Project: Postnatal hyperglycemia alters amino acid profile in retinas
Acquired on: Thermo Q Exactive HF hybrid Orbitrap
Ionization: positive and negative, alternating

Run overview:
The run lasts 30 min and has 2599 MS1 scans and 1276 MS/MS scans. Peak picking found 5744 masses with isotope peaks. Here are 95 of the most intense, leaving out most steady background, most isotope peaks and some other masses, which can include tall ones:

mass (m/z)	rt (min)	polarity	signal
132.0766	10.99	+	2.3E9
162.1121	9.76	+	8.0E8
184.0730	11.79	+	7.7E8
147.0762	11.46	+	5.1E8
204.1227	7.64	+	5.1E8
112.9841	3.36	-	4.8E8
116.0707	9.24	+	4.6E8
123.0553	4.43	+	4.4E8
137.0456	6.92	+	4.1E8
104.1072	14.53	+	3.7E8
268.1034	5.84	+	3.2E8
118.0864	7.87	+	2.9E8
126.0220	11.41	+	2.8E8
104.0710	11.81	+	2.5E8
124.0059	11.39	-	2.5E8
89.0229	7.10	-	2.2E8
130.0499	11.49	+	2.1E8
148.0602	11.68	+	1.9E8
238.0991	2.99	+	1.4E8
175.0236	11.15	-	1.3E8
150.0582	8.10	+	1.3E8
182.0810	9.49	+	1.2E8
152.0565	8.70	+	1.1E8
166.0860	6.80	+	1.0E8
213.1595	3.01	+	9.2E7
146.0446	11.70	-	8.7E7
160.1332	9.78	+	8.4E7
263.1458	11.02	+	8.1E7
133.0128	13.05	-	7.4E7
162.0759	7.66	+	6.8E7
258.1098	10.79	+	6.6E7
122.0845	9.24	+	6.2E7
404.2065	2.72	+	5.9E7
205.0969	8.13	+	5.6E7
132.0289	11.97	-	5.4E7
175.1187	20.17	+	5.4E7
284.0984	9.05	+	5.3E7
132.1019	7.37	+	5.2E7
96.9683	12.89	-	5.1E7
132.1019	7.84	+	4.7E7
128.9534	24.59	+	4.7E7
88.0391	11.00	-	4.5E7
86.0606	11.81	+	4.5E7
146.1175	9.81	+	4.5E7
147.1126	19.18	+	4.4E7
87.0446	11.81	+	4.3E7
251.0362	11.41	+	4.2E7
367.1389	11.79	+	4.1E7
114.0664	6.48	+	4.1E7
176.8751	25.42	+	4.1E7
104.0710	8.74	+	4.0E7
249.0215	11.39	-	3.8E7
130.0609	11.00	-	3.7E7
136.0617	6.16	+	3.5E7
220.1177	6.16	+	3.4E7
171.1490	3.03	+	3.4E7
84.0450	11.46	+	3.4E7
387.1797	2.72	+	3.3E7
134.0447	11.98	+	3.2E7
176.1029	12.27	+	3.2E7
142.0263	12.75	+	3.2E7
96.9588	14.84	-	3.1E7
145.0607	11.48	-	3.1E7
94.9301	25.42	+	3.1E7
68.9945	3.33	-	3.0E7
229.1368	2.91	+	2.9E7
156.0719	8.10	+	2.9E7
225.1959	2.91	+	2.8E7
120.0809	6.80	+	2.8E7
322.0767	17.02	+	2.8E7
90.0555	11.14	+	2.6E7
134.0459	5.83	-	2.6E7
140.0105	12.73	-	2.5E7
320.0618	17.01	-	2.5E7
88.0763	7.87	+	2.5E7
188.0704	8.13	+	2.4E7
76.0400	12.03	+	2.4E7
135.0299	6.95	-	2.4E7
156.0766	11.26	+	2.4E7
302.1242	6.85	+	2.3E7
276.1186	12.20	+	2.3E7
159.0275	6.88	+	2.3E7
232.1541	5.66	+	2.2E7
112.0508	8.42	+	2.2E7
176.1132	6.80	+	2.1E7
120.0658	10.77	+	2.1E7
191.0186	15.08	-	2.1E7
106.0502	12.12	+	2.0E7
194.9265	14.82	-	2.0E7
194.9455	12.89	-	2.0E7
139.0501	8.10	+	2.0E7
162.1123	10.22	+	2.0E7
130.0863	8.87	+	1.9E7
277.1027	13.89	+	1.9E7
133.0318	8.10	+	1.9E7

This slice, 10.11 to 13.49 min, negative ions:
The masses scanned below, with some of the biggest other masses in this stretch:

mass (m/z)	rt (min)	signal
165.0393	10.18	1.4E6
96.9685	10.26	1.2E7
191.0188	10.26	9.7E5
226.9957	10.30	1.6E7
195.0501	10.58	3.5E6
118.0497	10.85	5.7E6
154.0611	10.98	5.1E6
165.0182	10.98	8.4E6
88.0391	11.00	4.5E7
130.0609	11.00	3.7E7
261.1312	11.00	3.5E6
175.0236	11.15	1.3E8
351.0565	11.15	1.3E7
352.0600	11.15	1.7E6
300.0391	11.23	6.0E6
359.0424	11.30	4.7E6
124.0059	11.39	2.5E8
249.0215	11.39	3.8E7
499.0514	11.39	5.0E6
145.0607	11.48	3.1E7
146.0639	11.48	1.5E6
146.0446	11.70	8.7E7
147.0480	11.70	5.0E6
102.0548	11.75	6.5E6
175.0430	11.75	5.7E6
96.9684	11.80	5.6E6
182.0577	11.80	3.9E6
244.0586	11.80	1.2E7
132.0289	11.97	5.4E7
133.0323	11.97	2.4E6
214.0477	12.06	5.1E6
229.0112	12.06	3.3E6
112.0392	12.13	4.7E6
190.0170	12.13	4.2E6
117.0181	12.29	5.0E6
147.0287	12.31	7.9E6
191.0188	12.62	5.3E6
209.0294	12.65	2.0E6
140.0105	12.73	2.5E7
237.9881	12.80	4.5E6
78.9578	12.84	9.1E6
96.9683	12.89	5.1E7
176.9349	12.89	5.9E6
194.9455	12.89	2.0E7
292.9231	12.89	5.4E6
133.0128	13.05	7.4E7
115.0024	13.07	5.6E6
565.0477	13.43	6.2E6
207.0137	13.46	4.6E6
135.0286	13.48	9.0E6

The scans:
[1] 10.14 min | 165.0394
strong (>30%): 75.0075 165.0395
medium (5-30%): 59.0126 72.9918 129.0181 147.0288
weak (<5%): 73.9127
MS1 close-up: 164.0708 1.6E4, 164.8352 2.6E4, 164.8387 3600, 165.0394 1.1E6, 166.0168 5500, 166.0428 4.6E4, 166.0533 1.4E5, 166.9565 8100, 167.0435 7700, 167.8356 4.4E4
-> Neutral losses: H2O to 147.0288, 2 H2O to 129.0181.

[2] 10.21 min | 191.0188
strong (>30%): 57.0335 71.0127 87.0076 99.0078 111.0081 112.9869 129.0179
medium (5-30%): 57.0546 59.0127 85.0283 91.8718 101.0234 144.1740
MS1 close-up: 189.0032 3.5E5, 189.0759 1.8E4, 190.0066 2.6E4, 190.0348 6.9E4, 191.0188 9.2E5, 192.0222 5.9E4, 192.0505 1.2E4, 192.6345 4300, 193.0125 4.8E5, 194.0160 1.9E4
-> Composition C6H7O7-; not identified further.

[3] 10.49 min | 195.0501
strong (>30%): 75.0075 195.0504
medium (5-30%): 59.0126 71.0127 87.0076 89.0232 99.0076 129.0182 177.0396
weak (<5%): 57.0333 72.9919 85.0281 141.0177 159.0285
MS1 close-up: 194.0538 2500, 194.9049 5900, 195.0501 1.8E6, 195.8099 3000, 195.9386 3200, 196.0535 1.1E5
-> Ion formula probably C6H11O7-. The call may need more than this one scan.

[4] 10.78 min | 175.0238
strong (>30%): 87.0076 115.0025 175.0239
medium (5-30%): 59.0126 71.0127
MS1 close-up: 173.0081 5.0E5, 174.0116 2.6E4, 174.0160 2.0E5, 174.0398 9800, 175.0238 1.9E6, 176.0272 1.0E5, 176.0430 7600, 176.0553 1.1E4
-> Ion formula probably C6H7O6-. The call may need more than this one scan.

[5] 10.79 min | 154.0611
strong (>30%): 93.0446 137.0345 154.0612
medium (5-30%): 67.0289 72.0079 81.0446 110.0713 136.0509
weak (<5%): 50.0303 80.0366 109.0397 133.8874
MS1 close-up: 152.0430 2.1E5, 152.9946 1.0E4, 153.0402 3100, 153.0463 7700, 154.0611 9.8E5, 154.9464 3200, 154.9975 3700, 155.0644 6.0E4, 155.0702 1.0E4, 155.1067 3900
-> Neutral losses: NH3 to 137.0345, H2O to 136.0509, CO2 to 110.0713.

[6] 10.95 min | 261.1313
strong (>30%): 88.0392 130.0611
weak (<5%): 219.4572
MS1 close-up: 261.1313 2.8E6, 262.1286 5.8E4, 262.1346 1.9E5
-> Composition C8H17N6O4-; not identified further. This scan alone may not settle the call.

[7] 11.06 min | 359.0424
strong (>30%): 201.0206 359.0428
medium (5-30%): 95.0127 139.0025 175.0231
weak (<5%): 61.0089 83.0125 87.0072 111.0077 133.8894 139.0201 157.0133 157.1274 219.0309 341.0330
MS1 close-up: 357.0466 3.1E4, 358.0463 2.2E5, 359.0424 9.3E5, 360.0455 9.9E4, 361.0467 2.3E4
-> Not annotated.

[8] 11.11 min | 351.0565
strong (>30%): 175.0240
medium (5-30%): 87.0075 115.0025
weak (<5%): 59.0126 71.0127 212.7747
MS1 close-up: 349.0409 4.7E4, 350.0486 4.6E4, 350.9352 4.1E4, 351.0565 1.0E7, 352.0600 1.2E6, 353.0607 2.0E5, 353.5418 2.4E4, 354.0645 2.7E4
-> Composition C12H15O12-; not identified further.

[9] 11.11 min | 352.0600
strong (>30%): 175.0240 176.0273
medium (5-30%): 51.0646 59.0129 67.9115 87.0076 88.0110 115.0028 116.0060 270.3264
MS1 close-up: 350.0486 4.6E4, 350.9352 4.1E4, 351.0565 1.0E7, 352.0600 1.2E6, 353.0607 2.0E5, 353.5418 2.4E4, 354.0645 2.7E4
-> Composition C12H15O12-; not identified further. The selected precursor is its M+1 isotope peak.

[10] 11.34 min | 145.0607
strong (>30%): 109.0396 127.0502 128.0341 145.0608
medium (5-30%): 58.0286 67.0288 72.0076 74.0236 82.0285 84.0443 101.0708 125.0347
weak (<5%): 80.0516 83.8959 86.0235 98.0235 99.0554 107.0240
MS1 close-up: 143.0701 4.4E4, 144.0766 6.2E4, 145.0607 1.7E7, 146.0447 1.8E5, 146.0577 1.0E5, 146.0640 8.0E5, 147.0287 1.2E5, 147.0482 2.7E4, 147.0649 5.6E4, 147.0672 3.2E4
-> Neutral losses: NH3 to 128.0341, H2O to 127.0502, 2 H2O to 109.0396, CO2 to 101.0708.

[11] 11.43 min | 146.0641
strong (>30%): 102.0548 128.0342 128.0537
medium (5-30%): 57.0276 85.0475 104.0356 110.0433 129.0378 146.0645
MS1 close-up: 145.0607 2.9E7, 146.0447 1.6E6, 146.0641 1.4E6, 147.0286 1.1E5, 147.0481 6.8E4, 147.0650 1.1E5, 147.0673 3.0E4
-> Neutral losses: H2O to 128.0537. The spectrum may be mixed.

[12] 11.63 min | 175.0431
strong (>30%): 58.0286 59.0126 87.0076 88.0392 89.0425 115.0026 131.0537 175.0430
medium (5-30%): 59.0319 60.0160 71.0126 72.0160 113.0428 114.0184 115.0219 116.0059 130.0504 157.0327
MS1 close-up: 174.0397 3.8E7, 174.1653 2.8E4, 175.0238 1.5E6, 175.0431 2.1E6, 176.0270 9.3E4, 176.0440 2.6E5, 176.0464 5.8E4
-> Neutral losses: H2O to 157.0327, CO2 to 131.0537, C2H4O2 to 115.0219, C3H2O3 to 89.0425.

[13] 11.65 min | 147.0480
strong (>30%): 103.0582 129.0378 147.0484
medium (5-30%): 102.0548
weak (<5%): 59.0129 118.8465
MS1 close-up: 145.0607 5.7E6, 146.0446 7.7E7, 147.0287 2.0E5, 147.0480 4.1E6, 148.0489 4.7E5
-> Neutral losses: H2O to 129.0378, CO2 to 103.0582.

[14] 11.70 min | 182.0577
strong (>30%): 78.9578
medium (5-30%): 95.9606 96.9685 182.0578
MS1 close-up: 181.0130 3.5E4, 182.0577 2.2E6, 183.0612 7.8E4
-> Likely inorganic or metal-containing ion.

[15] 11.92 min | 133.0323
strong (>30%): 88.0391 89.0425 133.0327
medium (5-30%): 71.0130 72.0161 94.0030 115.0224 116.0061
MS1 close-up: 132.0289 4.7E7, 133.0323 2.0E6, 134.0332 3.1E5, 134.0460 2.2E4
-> Neutral losses: NH3 to 116.0061, CO2 to 89.0425.

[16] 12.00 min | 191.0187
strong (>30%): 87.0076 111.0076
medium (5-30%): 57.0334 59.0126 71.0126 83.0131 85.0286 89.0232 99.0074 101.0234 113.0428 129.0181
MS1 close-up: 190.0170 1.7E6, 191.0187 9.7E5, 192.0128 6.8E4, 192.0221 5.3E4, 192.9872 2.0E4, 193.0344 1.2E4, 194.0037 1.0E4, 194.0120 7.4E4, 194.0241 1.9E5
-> Composition C6H7O7-; not identified further.

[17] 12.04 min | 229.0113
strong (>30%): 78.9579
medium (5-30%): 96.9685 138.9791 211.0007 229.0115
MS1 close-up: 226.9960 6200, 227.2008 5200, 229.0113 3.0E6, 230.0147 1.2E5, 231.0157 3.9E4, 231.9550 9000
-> Composition C5H10O8P-; not identified further. This scan alone may not settle the call.

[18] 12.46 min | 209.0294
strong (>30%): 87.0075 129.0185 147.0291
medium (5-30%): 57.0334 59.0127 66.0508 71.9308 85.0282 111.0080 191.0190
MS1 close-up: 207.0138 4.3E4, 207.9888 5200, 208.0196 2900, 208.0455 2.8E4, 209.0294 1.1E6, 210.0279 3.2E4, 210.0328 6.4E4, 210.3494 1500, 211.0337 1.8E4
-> Composition C6H9O8-; not identified further.

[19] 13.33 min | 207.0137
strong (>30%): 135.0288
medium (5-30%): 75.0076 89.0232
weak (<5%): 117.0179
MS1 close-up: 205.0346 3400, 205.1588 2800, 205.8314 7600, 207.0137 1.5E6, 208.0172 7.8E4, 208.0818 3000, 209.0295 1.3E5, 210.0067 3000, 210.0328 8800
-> Composition C6H7O8-; not identified further. This scan alone may not settle the call.

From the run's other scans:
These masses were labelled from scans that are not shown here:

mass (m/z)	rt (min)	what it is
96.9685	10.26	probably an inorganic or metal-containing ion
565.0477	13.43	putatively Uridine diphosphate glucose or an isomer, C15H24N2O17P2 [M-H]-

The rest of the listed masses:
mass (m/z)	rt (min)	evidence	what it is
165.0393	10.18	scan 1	no label
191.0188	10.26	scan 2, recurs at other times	probably C6H7O7- (perhaps background, or a peak's tail)
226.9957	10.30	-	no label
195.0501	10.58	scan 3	tentatively C6H11O7-
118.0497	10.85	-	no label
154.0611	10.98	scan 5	no label
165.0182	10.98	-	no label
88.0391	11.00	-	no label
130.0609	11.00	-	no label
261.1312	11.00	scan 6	probably C8H17N6O4-
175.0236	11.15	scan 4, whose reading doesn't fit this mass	no label
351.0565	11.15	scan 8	probably C12H15O12-
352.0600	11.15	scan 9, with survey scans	probably an isotope peak of 351.0565
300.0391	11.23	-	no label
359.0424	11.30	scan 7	no label
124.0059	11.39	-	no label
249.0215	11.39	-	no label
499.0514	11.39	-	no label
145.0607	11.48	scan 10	no label
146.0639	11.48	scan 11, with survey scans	probably an isotope peak of 145.0607
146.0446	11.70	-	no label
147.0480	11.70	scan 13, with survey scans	probably an isotope peak of 146.0446
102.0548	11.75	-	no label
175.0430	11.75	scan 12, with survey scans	probably an isotope peak of 174.0396
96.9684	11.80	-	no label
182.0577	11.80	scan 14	probably an inorganic or metal-containing ion
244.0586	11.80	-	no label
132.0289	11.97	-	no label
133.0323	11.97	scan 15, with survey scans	probably an isotope peak of 132.0289
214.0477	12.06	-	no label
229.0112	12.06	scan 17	probably C5H10O8P-
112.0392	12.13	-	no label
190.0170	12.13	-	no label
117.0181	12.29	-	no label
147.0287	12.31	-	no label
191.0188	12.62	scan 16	probably C6H7O7-
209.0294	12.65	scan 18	probably C6H9O8-
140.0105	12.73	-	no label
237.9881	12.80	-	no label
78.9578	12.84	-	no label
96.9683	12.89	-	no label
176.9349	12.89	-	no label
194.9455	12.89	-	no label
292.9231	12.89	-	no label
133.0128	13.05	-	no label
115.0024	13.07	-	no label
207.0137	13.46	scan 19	probably C6H7O8-
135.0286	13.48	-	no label